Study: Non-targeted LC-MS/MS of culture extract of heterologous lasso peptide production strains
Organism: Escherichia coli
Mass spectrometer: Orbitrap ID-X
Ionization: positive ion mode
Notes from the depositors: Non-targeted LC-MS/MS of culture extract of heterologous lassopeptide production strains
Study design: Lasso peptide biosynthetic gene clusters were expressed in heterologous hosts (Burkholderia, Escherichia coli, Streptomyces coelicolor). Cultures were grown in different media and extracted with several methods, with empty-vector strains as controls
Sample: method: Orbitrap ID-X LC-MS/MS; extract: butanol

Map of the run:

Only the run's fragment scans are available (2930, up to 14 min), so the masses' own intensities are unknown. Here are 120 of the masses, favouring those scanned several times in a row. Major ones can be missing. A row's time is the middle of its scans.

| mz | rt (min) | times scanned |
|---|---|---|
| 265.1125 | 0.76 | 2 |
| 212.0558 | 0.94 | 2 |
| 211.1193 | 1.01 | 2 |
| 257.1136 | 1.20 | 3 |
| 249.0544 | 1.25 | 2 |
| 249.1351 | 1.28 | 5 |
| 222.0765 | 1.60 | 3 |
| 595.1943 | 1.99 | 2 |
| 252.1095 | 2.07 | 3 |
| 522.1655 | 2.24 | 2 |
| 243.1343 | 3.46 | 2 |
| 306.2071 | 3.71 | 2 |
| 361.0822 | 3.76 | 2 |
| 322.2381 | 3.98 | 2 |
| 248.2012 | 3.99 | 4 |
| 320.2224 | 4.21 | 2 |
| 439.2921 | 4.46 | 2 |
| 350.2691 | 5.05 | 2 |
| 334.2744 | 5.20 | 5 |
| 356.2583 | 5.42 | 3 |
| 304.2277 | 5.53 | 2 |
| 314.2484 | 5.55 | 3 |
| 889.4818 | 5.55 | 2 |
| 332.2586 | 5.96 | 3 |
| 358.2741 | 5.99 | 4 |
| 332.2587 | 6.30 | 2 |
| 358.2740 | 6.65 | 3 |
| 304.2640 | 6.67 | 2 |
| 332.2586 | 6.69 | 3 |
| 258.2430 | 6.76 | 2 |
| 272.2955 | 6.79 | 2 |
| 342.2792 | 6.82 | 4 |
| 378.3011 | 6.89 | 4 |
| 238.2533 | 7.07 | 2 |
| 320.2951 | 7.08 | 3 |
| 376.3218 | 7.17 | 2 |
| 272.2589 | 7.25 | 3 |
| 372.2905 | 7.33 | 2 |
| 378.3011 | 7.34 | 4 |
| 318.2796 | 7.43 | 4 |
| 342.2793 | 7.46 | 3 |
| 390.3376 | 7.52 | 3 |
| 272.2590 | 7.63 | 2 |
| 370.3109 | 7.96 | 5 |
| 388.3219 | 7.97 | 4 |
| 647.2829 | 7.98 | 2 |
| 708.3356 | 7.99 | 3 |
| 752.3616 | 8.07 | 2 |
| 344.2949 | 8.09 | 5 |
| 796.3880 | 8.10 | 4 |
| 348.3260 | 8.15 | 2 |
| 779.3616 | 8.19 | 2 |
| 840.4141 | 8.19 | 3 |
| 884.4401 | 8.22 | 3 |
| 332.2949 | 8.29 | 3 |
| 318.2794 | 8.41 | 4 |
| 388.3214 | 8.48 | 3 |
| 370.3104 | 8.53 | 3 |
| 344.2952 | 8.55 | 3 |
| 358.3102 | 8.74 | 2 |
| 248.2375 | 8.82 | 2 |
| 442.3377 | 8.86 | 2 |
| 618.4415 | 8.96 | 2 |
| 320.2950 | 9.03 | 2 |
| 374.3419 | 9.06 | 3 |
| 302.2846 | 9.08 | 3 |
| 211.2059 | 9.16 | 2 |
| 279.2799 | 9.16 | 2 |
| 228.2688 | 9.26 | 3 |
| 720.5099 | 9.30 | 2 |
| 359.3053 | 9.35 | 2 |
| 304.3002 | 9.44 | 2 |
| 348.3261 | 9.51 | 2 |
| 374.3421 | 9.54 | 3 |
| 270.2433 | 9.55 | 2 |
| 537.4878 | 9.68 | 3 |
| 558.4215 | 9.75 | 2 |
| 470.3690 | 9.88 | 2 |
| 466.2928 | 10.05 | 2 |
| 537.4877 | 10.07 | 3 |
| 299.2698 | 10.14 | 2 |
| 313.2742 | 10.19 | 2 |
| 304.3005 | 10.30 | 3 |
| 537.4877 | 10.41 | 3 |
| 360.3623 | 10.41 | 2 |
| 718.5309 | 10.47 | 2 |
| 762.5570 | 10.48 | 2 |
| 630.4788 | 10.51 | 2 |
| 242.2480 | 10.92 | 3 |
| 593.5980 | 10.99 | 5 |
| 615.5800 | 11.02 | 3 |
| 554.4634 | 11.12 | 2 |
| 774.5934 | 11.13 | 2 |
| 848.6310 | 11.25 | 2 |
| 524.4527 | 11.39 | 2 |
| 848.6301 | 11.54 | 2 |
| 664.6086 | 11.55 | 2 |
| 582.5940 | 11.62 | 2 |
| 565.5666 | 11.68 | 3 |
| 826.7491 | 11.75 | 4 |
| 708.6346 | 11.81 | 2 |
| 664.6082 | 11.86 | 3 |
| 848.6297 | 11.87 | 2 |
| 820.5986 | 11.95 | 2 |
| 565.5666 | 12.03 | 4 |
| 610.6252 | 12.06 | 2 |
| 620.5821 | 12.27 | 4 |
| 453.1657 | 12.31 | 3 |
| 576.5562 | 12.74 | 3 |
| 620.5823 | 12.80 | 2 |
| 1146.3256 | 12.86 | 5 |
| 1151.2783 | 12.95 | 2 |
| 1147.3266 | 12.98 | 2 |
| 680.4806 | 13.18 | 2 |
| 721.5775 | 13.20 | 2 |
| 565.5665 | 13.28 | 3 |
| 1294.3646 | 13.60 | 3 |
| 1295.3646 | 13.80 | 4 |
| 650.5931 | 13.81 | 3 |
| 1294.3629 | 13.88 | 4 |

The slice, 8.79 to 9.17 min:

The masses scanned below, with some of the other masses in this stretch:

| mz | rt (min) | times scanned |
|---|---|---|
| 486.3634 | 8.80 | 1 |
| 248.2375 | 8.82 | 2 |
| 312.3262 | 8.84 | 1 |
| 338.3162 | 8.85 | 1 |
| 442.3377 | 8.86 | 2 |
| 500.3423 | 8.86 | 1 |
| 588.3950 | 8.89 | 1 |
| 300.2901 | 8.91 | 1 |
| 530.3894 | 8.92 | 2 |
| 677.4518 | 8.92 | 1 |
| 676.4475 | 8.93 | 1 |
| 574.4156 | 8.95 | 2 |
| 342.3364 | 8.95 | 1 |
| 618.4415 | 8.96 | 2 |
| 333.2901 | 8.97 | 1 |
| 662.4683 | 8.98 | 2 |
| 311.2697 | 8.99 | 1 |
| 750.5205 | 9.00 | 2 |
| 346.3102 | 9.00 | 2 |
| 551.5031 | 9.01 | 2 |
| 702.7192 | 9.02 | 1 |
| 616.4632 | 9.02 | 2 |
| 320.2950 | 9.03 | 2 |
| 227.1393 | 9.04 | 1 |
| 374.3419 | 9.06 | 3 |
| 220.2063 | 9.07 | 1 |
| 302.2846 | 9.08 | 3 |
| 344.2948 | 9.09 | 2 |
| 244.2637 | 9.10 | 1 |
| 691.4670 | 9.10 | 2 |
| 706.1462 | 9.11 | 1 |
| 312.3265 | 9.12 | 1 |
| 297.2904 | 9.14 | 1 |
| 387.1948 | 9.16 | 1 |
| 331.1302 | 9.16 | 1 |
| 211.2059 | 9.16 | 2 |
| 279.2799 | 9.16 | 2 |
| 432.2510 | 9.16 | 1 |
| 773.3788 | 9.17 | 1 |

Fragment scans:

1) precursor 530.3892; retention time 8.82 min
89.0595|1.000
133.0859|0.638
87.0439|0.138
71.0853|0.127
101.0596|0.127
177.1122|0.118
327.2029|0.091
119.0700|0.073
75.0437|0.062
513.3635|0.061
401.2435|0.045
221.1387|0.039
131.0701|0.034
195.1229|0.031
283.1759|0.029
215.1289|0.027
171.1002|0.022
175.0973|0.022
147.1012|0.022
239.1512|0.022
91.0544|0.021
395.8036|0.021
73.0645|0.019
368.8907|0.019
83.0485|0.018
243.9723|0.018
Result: Likely formula C25H52O10 ([M+NH4]+, ion C25H56NO10+). Likely class: Glycerolipids.
Peak formulas, by exact mass:
- 71.0853 C5H11+
- 75.0437 C3H7O2+
- 87.0439 C4H7O2+
- 89.0595 C4H9O2+
- 101.0596 C5H9O2+
- 119.0700 C5H11O3+
- 133.0859 C6H13O3+
- 177.1122 C8H17O4+
- 513.3635 C25H53O10+ loss of NH3
Structure candidates for C25H52O10 [M+NH4]+, most likely first:
- CCCCCCCCOCC(O)COCCOCCOCCOCCOCCOCCOCCO (in silico), p=0.06
- CCCCC(CC)COCC(O)COCCOCCOCCOCCOCCOCCOCCO (in silico), p=0.04
- not listed, p=0.90

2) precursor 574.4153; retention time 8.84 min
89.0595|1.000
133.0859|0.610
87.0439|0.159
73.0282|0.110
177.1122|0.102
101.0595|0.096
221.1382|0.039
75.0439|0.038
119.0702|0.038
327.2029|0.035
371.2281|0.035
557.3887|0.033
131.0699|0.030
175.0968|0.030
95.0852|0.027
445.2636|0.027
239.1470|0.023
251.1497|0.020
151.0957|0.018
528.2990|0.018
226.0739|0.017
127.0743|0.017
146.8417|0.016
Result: Tentatively CCCCCCCOCCOCCOCCOCCOCCOCCOCCOCCOCCOCCO (C27H56O11, [M+NH4]+). Likely class: Organooxygen compounds.
Peak formulas, by exact mass:
- 73.0282 C3H5O2+
- 87.0439 C4H7O2+
- 89.0595 C4H9O2+
- 101.0595 C5H9O2+
- 133.0859 C6H13O3+
- 177.1122 C8H17O4+
Structure candidates for C27H56O11 [M+NH4]+, most likely first:
- CCCCCCCOCCOCCOCCOCCOCCOCCOCCOCCOCCOCCO, p=0.50
- not listed, p=0.50

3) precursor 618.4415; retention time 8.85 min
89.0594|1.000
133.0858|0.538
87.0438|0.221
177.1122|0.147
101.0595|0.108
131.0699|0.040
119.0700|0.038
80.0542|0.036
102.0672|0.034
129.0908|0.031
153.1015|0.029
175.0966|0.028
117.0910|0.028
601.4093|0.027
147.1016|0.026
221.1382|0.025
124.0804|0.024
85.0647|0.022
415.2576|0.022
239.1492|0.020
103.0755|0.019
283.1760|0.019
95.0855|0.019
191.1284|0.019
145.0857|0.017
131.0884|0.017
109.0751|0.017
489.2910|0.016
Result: Likely formula C29H60O12 ([M+NH4]+, ion C29H64NO12+). Likely class: Organooxygen compounds.
Peak formulas, by exact mass:
- 87.0438 C4H7O2+
- 89.0594 C4H9O2+
- 101.0595 C5H9O2+
- 133.0858 C6H13O3+
- 177.1122 C8H17O4+
Structure candidates for C29H60O12 [M+NH4]+, most likely first:
- CC(CO)OCC(C)OCC(C)OCC(C)OCC(C)OCC(C)OCC(C)OCCOCCOCCOCCO (in silico), p=0.10
- not listed, p=0.90

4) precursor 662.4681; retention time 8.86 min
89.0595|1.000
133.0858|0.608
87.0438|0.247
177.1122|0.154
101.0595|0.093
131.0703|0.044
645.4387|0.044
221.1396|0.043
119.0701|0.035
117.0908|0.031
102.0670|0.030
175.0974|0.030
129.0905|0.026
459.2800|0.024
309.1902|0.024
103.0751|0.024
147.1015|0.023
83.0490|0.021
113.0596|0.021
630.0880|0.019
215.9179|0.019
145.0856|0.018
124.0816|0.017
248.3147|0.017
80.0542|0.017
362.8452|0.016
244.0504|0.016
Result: Likely formula C31H64O13 ([M+NH4]+, ion C31H68NO13+).
Peak formulas, by exact mass:
- 87.0438 C4H7O2+
- 89.0595 C4H9O2+
- 101.0595 C5H9O2+
- 131.0703 C6H11O3+
- 133.0858 C6H13O3+
- 177.1122 C8H17O4+
Structure candidates for C31H64O13 [M+NH4]+, most likely first:
- CCCCCCCOCCOCCOCCOCCOCCOCCOCCOCCOCCOCCOCCOCCO, p=0.19
- CC(CO)OCC(C)OCC(C)OCC(C)OCC(C)OCC(C)OCC(C)OCCOCCOCCOCCOCCO (in silico), p=0.07
- not listed, p=0.74

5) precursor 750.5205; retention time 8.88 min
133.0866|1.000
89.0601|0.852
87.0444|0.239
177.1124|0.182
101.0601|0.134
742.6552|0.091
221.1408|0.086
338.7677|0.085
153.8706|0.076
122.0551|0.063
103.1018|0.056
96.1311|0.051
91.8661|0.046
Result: By mass alone: 101.0601 C5H9O2+, 89.0601 C4H9O2+, 87.0444 C4H7O2+. Commonly read as 89.0601 (polyethylene glycol unit), though other structures fit. No formula scored well. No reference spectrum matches.

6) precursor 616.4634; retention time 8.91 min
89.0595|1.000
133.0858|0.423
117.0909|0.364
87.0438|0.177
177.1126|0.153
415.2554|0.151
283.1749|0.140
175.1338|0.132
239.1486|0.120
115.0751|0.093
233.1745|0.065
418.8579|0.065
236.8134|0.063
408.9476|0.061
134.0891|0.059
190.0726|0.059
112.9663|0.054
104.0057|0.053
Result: Likely formula C30H62O11 ([M+NH4]+, ion C30H66NO11+).
Peak formulas, by exact mass:
- 87.0438 C4H7O2+
- 89.0595 C4H9O2+
- 115.0751 C6H11O2+
- 117.0909 C6H13O2+
- 133.0858 C6H13O3+
- 177.1126 C8H17O4+
- 233.1745 C12H25O4+
- 239.1486 C10H23O6+
- 283.1749 C12H27O7+

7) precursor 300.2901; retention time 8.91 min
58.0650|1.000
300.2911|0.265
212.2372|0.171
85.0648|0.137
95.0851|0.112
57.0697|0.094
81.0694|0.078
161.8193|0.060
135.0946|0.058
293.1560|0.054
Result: Composition C18H38NO2+; not identified further.
Peak formulas, by exact mass:
- 57.0697 C4H9+
- 58.0650 C3H8N+
- 81.0694 C6H9+
- 85.0648 C5H9O+
- 95.0851 C7H11+
- 212.2372 C14H30N+ loss of C4H8O2
- 300.2911 C18H38NO2+ precursor

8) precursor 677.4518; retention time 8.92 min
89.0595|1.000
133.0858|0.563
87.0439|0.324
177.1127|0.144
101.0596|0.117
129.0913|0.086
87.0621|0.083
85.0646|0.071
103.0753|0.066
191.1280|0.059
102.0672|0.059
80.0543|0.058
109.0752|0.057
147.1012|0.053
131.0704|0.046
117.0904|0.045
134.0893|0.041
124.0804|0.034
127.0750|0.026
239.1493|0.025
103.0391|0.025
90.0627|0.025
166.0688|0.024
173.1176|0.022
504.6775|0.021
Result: By mass alone: 147.1012 C7H15O3+, 133.0858 C6H13O3+, 129.0913 C7H13O2+, 103.0753 C5H11O2+, 101.0596 C5H9O2+, 89.0595 C4H9O2+, 87.0439 C4H7O2+, 85.0646 C5H9O+. Commonly read as 133.0858 (polyethylene glycol unit), 89.0595 (polyethylene glycol unit), though other structures fit. No formula scored well. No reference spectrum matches.

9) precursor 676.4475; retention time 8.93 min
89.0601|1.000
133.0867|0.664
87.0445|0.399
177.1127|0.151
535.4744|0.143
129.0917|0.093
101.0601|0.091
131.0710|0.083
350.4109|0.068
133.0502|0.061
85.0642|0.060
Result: By mass alone: 101.0601 C5H9O2+, 89.0601 C4H9O2+, 87.0445 C4H7O2+. Commonly read as 89.0601 (polyethylene glycol unit), though other structures fit. No formula scored well. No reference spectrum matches.

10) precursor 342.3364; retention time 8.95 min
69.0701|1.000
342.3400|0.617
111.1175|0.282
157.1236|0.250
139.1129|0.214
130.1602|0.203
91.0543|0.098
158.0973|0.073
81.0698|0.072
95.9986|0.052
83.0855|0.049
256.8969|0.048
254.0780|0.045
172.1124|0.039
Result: By mass alone: 91.0543 C7H7+, 81.0698 C6H9+, 69.0701 C5H9+. Ranked ion formulas (unconfirmed): C21H44NO2+, score 0.31. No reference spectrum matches.

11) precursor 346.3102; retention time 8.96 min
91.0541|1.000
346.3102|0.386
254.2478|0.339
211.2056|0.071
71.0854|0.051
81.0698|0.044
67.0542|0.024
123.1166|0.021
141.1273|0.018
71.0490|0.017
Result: Likely formula C23H40NO ([M]+, ion C23H40NO+). Likely class: Benzene and substituted derivatives.
Peak formulas, by exact mass:
- 71.0854 C5H11+
- 81.0698 C6H9+
- 91.0541 C7H7+
- 211.2056 C14H27O+ loss of C9H13N
- 254.2478 C16H32NO+ loss of C7H8
- 346.3102 C23H40NO+ precursor
Structure candidates for C23H40NO [M]+, most likely first:
- CC(=O)CCCCCCCCCCCC[N+](C)(C)Cc1ccccc1, p=0.06
- CCCCCCCCCCCC(=O)CC[N+](C)(C)Cc1ccccc1 (in silico), p=0.04
- CCCCCCCCC(=O)CCCCC[N+](C)(C)Cc1ccccc1 (in silico), p=0.03
- not listed, p=0.87

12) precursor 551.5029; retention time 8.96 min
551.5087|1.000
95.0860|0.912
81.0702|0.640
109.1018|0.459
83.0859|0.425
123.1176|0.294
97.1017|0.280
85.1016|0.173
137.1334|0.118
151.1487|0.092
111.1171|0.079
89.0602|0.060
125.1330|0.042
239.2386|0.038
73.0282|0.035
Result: By mass alone: 111.1171 C8H15+, 85.1016 C6H13+, 83.0859 C6H11+, 81.0702 C6H9+. No formula scored well. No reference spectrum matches.

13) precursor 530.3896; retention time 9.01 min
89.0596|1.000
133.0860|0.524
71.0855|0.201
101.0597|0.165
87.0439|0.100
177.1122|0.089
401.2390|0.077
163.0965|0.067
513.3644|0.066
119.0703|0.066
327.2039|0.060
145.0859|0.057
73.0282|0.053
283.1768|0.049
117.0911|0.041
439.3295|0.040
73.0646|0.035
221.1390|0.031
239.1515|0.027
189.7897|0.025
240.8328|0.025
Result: Likely formula C25H52O10 ([M+NH4]+, ion C25H56NO10+). Likely class: Glycerolipids.
Peak formulas, by exact mass:
- 71.0855 C5H11+
- 73.0282 C3H5O2+
- 87.0439 C4H7O2+
- 89.0596 C4H9O2+
- 101.0597 C5H9O2+
- 117.0911 C6H13O2+
- 119.0703 C5H11O3+
- 133.0860 C6H13O3+
- 145.0859 C7H13O3+
- 163.0965 C7H15O4+
- 177.1122 C8H17O4+
- 513.3644 C25H53O10+ loss of NH3
Structure candidates for C25H52O10 [M+NH4]+, most likely first:
- CCCCCCCCOCC(O)COCCOCCOCCOCCOCCOCCOCCO (in silico), p=0.06
- CCCCC(CC)COCC(O)COCCOCCOCCOCCOCCOCCOCCO (in silico), p=0.04
- not listed, p=0.90

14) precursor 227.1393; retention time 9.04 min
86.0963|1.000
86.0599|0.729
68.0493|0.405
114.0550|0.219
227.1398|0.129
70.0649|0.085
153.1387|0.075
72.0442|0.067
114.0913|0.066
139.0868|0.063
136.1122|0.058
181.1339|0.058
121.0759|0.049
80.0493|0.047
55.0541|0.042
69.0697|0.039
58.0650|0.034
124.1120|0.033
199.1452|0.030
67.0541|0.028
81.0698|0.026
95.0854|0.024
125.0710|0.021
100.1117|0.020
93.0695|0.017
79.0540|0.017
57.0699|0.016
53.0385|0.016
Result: Tentative: cyclo(L-Leu-L-4-Hyp) (C11H18N2O3, [M+H]+), CC(C)CC1NC(=O)C2CC(O)CN2C1=O, or a close isomer. Class: Organic acids and derivatives > Carboxylic acids and derivatives.
Peak formulas, by exact mass:
- 58.0650 C3H8N+ loss of C8H11NO3
- 67.0541 C5H7+ loss of C6H12N2O3
- 68.0493 C4H6N+ loss of C7H13NO3
- 69.0697 C5H9+ loss of C6H10N2O3
- 70.0649 C4H8N+ loss of C7H11NO3
- 72.0442 C3H6NO+ loss of C8H13NO2
- 80.0493 C5H6N+ loss of C6H13NO3
- 81.0698 C6H9+ loss of C5H10N2O3
- 86.0599 C4H8NO+ loss of C7H11NO2
- 86.0963 C5H12N+ loss of C6H7NO3
- 93.0695 C7H9+ loss of C4H10N2O3
- 114.0550 C5H8NO2+ loss of C6H11NO
- 114.0913 C6H12NO+ loss of C5H7NO2
- 124.1120 C8H14N+ loss of C3H5NO3
- 136.1122 C9H14N+ loss of C2H5NO3
- 153.1387 C9H17N2+ loss of C2H2O3
- 181.1339 C10H17N2O+ loss of CH2O2
- 227.1398 C11H19N2O3+ precursor

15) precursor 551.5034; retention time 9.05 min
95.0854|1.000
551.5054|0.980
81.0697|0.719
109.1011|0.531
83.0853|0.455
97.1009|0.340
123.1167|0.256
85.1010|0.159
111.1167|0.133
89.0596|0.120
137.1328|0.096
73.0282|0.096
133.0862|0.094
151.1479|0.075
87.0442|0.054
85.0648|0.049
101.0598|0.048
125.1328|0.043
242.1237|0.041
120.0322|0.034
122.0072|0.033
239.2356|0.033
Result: Ion formula probably C35H67O4+.
Peak formulas, by exact mass:
- 73.0282 C3H5O2+
- 81.0697 C6H9+
- 83.0853 C6H11+
- 85.0648 C5H9O+
- 85.1010 C6H13+
- 87.0442 C4H7O2+
- 95.0854 C7H11+
- 97.1009 C7H13+
- 101.0598 C5H9O2+
- 109.1011 C8H13+
- 111.1167 C8H15+
- 123.1167 C9H15+
- 125.1328 C9H17+
- 137.1328 C10H17+
- 151.1479 C11H19+
- 551.5054 C35H67O4+ precursor

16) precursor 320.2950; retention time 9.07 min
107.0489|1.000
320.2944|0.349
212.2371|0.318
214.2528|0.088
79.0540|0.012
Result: Likely dodecyl-[(3-hydroxyphenyl)methyl]-dimethylazanium, CCCCCCCCCCCC[N+](C)(C)Cc1cccc(O)c1 or a close isomer (C21H38NO, [M]+). Likely class: Benzene and substituted derivatives.
Peak formulas, by exact mass:
- 107.0489 C7H7O+
- 212.2371 C14H30N+ loss of C7H8O
- 214.2528 C14H32N+ loss of C7H6O
- 320.2944 C21H38NO+ precursor

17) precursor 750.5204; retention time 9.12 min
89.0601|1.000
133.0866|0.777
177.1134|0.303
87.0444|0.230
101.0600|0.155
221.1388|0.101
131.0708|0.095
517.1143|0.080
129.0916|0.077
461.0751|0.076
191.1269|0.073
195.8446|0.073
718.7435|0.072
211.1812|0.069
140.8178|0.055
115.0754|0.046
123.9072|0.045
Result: By mass alone: 101.0600 C5H9O2+, 89.0601 C4H9O2+, 87.0444 C4H7O2+. Commonly read as 89.0601 (polyethylene glycol unit), though other structures fit. No formula scored well. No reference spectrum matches.

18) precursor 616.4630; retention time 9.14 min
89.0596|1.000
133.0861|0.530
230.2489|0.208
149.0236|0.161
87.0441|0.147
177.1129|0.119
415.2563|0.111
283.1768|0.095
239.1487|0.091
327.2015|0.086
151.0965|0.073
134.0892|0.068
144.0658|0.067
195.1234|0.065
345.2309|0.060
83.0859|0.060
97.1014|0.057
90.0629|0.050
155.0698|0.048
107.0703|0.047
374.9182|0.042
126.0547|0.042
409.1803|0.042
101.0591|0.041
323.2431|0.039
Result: [M+NH4]+ of C30H62O11; a weak lead is CCCCCCCCCCOCCOCCOCCOCCOCCOCCOCCOCCOCCOCCO or something close to it. Likely class: Organooxygen compounds. A better scan would help confirm this.
Peak formulas, by exact mass:
- 83.0859 C6H11+
- 87.0441 C4H7O2+
- 89.0596 C4H9O2+
- 97.1014 C7H13+
- 101.0591 C5H9O2+
- 107.0703 C4H11O3+
- 133.0861 C6H13O3+
- 149.0236 C8H5O3+
- 151.0965 C6H15O4+
- 155.0698 C8H11O3+
- 177.1129 C8H17O4+
- 195.1234 C8H19O5+
- 239.1487 C10H23O6+
- 327.2015 C14H31O8+

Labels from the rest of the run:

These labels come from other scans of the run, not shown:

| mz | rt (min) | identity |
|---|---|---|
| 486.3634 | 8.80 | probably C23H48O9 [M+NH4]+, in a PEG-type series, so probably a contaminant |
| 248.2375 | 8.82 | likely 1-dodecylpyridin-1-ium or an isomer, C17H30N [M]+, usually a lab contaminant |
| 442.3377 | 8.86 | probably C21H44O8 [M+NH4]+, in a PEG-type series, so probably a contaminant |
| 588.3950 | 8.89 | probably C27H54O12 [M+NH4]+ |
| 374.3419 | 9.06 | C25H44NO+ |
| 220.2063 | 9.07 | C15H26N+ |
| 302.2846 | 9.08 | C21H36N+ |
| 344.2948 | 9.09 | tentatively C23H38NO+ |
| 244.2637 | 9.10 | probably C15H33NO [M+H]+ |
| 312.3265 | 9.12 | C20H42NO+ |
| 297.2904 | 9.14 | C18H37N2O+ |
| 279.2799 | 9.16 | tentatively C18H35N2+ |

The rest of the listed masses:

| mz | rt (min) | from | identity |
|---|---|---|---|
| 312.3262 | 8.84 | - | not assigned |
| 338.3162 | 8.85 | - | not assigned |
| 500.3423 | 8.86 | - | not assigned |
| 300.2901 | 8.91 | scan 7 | C18H38NO2+ |
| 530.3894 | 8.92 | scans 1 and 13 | probably C25H52O10 [M+NH4]+, in a PEG-type series, so probably a contaminant |
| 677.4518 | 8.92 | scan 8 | not assigned |
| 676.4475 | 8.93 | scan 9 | not assigned |
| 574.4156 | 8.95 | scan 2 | tentatively CCCCCCCOCCOCCOCCOCCOCCOCCOCCOCCOCCOCCO, C27H56O11 [M+NH4]+, usually a lab contaminant |
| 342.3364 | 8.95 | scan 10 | not assigned |
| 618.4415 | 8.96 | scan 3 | probably C29H60O12 [M+NH4]+, in a PEG-type series, so probably a contaminant |
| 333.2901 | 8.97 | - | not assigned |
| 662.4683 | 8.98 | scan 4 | probably C31H64O13 [M+NH4]+, in a PEG-type series, so probably a contaminant |
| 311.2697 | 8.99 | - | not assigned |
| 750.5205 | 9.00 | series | probably an ethoxylated polymer, in a series 44.026 Da apart in neutral mass |
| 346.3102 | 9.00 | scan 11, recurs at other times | probably C23H40NO [M]+ (perhaps background, or a peak's tail) |
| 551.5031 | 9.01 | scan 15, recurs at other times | tentatively C35H67O4+ (perhaps background, or a peak's tail) |
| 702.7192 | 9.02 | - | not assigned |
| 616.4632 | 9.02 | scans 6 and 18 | tentatively CCCCCCCCCCOCCOCCOCCOCCOCCOCCOCCOCCOCCOCCO or an isomer, C30H62O11 [M+NH4]+, usually a lab contaminant |
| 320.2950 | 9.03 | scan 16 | likely dodecyl-[(3-hydroxyphenyl)methyl]-dimethylazanium or an isomer, C21H38NO [M]+ |
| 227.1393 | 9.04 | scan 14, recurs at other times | tentatively cyclo(L-Leu-L-4-Hyp) or an isomer, C11H18N2O3 [M+H]+ (perhaps background, or a peak's tail) |
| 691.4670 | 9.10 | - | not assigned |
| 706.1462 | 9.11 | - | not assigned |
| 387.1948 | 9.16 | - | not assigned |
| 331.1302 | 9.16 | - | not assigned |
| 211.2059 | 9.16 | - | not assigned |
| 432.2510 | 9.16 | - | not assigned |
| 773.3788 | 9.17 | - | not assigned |